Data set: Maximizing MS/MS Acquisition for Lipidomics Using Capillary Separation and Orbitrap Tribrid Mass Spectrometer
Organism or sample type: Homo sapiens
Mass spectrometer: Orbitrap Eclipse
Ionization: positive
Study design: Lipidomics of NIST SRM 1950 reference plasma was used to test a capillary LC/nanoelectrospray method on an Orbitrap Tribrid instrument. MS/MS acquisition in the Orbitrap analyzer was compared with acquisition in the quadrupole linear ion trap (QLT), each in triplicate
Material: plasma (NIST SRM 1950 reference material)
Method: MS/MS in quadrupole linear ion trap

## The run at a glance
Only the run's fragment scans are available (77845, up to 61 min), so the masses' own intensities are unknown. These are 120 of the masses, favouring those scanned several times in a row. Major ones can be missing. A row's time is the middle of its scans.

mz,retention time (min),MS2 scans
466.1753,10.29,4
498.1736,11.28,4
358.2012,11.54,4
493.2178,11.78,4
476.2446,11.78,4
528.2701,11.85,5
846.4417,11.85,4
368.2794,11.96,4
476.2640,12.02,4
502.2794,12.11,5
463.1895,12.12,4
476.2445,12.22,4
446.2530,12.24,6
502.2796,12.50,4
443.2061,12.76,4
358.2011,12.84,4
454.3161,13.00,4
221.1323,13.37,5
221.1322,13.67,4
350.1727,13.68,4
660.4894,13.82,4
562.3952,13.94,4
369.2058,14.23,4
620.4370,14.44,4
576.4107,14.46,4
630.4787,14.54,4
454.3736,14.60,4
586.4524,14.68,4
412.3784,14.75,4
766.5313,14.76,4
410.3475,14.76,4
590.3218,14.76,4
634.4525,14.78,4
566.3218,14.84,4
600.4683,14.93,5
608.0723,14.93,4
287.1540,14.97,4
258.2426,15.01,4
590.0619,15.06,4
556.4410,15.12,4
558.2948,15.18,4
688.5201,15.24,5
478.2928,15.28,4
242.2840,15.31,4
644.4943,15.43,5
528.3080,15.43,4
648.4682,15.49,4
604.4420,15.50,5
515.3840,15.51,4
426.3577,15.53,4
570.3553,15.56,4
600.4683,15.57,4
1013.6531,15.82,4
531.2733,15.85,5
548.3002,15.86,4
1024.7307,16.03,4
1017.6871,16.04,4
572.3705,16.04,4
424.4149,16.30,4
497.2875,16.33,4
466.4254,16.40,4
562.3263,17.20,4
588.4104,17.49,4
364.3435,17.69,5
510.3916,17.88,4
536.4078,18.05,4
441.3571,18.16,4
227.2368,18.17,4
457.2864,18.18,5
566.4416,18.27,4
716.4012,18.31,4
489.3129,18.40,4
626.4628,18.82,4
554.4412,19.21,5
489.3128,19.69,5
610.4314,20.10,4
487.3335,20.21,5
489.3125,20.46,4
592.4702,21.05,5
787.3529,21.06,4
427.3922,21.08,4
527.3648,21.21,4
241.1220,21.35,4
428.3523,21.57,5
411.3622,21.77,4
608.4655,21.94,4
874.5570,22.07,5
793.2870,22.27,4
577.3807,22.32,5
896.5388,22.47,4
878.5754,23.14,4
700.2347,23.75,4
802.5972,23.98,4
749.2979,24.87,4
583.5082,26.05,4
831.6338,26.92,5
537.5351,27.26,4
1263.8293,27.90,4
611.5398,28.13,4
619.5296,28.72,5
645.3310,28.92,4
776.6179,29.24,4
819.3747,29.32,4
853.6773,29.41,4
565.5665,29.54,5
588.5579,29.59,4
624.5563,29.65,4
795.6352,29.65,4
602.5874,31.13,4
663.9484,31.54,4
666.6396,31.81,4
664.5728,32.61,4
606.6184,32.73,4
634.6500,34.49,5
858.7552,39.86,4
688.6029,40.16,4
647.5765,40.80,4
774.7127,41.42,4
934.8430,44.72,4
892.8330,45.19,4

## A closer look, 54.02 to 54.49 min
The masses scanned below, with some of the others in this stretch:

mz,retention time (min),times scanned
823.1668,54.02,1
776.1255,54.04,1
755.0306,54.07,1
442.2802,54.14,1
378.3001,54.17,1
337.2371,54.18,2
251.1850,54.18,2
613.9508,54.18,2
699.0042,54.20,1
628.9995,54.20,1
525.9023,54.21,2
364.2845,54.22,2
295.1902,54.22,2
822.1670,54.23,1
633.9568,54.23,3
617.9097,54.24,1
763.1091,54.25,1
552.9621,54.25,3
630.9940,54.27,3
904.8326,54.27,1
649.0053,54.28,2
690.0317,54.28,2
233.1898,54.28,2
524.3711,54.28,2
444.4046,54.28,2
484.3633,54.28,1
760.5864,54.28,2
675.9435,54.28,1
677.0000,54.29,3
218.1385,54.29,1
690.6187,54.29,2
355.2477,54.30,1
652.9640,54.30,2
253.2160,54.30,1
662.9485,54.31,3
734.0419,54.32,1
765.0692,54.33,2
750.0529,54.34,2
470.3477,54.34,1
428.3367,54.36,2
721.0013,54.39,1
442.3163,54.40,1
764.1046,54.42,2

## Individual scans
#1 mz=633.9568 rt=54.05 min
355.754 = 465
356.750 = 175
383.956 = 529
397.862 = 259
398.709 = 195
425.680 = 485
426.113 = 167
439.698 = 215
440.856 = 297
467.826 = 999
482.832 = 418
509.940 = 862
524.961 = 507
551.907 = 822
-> Reads as inorganic or metal-containing ion.

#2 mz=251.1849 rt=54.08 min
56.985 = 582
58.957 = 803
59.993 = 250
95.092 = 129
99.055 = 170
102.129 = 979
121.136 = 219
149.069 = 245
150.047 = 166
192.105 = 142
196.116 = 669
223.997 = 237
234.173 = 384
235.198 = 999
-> Ion formula probably C12H27O5+. Another ion of the same compound would help confirm this. Some main peaks are unassigned, so the spectrum may be mixed.

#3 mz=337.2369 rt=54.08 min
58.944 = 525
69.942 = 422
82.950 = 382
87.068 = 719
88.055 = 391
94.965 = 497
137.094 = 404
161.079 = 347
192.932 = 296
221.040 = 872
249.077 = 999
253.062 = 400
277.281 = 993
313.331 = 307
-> Ion formula probably C20H33O4+. This scan alone may not settle the call. Some main peaks are unassigned, so the spectrum may be mixed.

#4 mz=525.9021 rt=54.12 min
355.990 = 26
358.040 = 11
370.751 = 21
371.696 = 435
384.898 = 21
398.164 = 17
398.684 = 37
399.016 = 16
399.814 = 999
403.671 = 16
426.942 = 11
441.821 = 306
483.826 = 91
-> Reads as inorganic or metal-containing ion.

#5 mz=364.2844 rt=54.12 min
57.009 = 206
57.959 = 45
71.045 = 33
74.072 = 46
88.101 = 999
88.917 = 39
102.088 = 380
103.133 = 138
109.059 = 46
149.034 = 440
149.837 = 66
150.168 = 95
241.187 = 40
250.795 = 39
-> Ion formula probably C22H38NO3+. Some main peaks are unassigned, so the spectrum may be mixed.

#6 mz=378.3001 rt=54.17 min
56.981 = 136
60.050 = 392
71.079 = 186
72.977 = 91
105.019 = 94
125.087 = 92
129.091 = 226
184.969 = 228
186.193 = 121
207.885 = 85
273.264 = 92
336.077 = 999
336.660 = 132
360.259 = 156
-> Ion formula probably C23H40NO3+. Some main peaks are unassigned, so the spectrum may be mixed.

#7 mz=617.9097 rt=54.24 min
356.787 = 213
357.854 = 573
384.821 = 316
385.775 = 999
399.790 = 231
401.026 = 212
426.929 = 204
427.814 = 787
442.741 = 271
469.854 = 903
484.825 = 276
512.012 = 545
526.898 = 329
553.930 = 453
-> Reads as inorganic or metal-containing ion.

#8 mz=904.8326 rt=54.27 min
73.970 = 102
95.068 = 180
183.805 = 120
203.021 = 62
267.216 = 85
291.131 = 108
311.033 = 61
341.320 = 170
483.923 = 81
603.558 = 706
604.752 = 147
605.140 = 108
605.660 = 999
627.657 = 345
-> Fragments: 605.660 C42H85O+, 341.320 C25H41+. Ion formula probably C57H110NO6+. Likely class: Glycerolipids.

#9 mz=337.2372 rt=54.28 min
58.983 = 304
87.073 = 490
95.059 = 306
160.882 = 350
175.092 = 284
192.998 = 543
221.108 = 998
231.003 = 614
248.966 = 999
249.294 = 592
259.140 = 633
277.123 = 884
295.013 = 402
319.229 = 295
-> Ion formula probably C20H33O4+. Some main peaks are unassigned, so the spectrum may be mixed.

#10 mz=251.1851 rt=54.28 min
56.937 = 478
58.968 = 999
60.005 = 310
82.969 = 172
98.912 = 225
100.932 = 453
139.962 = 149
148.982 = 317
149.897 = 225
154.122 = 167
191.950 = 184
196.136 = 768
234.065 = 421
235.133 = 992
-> No annotation.

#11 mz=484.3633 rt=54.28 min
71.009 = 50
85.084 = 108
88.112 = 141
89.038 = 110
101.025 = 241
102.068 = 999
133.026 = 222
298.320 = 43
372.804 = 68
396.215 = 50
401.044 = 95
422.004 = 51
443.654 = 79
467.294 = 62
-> Unassigned.

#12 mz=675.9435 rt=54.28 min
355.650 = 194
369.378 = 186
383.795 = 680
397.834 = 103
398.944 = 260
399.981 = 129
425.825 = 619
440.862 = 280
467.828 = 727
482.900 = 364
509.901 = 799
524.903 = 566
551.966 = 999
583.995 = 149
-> Reads as inorganic or metal-containing ion.

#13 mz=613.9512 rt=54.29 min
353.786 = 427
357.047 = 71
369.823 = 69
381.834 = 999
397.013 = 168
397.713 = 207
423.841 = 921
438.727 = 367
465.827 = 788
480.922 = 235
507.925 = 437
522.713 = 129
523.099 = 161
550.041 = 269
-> Reads as inorganic or metal-containing ion.

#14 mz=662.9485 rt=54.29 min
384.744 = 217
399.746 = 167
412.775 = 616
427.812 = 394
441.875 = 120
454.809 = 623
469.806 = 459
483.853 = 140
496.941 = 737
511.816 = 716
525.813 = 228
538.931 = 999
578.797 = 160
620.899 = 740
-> Reads as inorganic or metal-containing ion.

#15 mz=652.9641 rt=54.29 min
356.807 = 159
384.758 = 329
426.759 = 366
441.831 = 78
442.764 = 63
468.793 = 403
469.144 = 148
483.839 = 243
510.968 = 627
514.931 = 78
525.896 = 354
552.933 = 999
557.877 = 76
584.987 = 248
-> Reads as inorganic or metal-containing ion.

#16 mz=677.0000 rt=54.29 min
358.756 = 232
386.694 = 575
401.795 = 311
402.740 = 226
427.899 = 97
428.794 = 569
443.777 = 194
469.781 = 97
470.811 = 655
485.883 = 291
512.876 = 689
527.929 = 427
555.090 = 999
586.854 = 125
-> Reads as inorganic or metal-containing ion.

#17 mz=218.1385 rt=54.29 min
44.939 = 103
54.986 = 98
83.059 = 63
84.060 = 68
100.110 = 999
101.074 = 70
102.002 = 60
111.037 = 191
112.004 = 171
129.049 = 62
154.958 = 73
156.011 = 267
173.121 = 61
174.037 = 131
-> Ion formula probably C10H20NO4+. Some main peaks are unassigned, so the spectrum may be mixed.

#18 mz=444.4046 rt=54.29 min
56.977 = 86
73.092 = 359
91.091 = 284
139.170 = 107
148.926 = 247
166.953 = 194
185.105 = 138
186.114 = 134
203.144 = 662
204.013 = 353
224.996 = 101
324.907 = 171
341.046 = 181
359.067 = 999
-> Ion formula probably C26H54NO4+. This scan alone may not settle the call. Some main peaks are unassigned, so the spectrum may be mixed.

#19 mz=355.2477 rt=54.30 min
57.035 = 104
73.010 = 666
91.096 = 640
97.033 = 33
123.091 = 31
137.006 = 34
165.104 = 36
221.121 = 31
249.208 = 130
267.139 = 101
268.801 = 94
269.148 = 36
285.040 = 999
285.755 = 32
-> Ion formula probably C20H35O5+. Another ion of the same compound would help confirm this. Some main peaks are unassigned, so the spectrum may be mixed.

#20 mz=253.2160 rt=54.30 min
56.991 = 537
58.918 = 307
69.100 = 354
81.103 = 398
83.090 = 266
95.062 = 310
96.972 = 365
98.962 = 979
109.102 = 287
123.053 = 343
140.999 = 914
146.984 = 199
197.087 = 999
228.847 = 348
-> Ion formula probably C16H29O2+. This scan alone may not settle the call. Some main peaks are unassigned, so the spectrum may be mixed.

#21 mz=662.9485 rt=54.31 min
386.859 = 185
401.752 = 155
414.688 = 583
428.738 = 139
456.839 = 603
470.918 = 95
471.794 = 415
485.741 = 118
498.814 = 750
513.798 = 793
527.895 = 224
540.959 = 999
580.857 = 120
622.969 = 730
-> Reads as inorganic or metal-containing ion.

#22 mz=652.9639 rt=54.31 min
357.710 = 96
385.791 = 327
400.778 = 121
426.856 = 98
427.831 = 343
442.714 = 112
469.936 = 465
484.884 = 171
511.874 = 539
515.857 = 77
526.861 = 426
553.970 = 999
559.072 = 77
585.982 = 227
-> Reads as inorganic or metal-containing ion.

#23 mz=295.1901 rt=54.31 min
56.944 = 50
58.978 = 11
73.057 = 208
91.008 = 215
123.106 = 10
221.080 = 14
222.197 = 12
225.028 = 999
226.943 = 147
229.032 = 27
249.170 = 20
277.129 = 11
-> Ion formula probably C17H27O4+. Another ion of the same compound would help confirm this. Some main peaks are unassigned, so the spectrum may be mixed.

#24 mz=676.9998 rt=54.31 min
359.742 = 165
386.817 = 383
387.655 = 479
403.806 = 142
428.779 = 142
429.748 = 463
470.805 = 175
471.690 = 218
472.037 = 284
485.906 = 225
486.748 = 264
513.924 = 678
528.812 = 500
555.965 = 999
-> Reads as inorganic or metal-containing ion.

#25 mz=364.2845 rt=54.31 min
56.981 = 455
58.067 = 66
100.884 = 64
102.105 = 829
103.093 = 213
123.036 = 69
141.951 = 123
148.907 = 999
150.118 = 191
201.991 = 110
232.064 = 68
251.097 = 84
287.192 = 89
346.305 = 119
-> Ion formula probably C22H38NO3+. Some main peaks are unassigned, so the spectrum may be mixed.

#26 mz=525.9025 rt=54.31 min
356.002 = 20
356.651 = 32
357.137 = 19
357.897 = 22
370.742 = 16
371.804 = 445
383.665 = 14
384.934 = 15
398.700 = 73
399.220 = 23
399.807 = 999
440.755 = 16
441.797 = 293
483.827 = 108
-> Reads as inorganic or metal-containing ion.

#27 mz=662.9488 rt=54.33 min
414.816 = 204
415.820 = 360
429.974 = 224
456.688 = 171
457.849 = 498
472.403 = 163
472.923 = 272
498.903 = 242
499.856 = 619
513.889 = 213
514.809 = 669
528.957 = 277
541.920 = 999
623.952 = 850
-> Reads as inorganic or metal-containing ion.

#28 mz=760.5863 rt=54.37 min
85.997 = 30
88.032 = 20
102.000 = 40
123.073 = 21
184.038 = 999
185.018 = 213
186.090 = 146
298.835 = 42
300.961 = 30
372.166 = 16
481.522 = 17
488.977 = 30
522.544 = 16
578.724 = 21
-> Probably PC 34:1, C42H82NO8P, as [M+H]+. This scan alone may not settle the call.

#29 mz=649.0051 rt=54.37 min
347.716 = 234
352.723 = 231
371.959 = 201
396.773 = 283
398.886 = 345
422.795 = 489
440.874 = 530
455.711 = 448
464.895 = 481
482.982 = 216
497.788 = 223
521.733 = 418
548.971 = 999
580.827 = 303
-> Reads as inorganic or metal-containing ion.

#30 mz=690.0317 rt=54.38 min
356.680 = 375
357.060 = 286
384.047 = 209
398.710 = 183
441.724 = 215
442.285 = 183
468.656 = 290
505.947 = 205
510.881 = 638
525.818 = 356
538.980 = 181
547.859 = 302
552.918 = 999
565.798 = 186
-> Reads as inorganic or metal-containing ion.

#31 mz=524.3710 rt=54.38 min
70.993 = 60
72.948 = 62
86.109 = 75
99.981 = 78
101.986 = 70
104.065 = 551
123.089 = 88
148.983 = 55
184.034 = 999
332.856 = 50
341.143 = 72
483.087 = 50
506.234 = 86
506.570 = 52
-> Ion formula C26H55NO7P+; adduct and structure open. This scan alone may not settle the call. Some main peaks are unassigned, so the spectrum may be mixed.

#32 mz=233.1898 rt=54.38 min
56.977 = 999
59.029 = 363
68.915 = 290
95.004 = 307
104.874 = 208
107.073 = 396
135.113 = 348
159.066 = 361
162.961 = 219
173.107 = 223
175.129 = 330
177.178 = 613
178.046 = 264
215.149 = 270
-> Not annotated.

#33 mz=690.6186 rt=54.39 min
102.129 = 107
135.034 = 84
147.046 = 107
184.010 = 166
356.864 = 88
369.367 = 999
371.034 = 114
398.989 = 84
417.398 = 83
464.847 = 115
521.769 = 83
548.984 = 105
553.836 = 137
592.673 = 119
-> Ion formula probably C47H80NO2+. This scan alone may not settle the call. Some main peaks are unassigned, so the spectrum may be mixed.

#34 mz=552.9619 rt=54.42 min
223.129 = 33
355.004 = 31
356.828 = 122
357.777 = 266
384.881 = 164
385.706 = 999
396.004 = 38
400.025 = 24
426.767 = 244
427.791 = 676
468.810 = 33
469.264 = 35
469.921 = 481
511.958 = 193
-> Reads as inorganic or metal-containing ion.

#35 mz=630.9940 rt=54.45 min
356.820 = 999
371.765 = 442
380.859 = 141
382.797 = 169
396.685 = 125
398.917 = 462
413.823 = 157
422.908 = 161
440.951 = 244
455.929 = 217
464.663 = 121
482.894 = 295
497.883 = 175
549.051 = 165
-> Reads as inorganic or metal-containing ion.

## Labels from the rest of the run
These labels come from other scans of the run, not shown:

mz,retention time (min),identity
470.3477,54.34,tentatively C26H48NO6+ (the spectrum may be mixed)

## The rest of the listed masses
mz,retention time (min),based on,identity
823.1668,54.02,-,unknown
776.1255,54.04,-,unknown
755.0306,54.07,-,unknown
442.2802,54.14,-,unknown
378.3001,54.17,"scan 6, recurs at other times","tentatively C23H40NO3+ (the spectrum may be mixed) (perhaps background, or a peak's tail)"
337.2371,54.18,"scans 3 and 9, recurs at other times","tentatively C20H33O4+ (the spectrum may be mixed) (perhaps background, or a peak's tail)"
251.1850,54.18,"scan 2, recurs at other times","tentatively C12H27O5+ (the spectrum may be mixed) (perhaps background, or a peak's tail)"
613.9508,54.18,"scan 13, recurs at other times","probably an inorganic or metal-containing ion (perhaps background, or a peak's tail)"
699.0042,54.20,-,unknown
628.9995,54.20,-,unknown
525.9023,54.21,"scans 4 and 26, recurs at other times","probably an inorganic or metal-containing ion (perhaps background, or a peak's tail)"
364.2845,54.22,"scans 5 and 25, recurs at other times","tentatively C22H38NO3+ (the spectrum may be mixed) (perhaps background, or a peak's tail)"
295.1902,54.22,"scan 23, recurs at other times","tentatively C17H27O4+ (the spectrum may be mixed) (perhaps background, or a peak's tail)"
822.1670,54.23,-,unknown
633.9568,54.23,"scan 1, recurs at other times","probably an inorganic or metal-containing ion (perhaps background, or a peak's tail)"
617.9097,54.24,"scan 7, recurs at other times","probably an inorganic or metal-containing ion (perhaps background, or a peak's tail)"
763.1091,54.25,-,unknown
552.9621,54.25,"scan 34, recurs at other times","probably an inorganic or metal-containing ion (perhaps background, or a peak's tail)"
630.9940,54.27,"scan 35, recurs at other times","probably an inorganic or metal-containing ion (perhaps background, or a peak's tail)"
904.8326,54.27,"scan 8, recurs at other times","tentatively C57H110NO6+ (perhaps background, or a peak's tail)"
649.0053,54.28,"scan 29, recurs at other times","probably an inorganic or metal-containing ion (perhaps background, or a peak's tail)"
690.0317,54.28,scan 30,probably an inorganic or metal-containing ion
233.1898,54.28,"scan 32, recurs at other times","unknown (perhaps background, or a peak's tail)"
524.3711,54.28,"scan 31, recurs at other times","probably C26H55NO7P+ (the spectrum may be mixed) (perhaps background, or a peak's tail)"
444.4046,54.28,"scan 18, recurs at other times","tentatively C26H54NO4+ (the spectrum may be mixed) (perhaps background, or a peak's tail)"
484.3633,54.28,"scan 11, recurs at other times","unknown (perhaps background, or a peak's tail)"
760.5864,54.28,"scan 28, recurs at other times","likely PC 34:1, C42H82NO8P [M+H]+ (perhaps background, or a peak's tail)"
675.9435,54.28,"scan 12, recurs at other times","probably an inorganic or metal-containing ion (perhaps background, or a peak's tail)"
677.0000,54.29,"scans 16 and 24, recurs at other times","probably an inorganic or metal-containing ion (perhaps background, or a peak's tail)"
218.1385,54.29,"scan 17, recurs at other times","tentatively C10H20NO4+ (the spectrum may be mixed) (perhaps background, or a peak's tail)"
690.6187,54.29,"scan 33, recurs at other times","tentatively C47H80NO2+ (the spectrum may be mixed) (perhaps background, or a peak's tail)"
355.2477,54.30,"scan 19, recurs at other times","tentatively C20H35O5+ (the spectrum may be mixed) (perhaps background, or a peak's tail)"
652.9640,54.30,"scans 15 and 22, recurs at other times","probably an inorganic or metal-containing ion (perhaps background, or a peak's tail)"
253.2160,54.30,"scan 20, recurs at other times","tentatively C16H29O2+ (the spectrum may be mixed) (perhaps background, or a peak's tail)"
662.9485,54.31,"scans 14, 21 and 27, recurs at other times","probably an inorganic or metal-containing ion (perhaps background, or a peak's tail)"
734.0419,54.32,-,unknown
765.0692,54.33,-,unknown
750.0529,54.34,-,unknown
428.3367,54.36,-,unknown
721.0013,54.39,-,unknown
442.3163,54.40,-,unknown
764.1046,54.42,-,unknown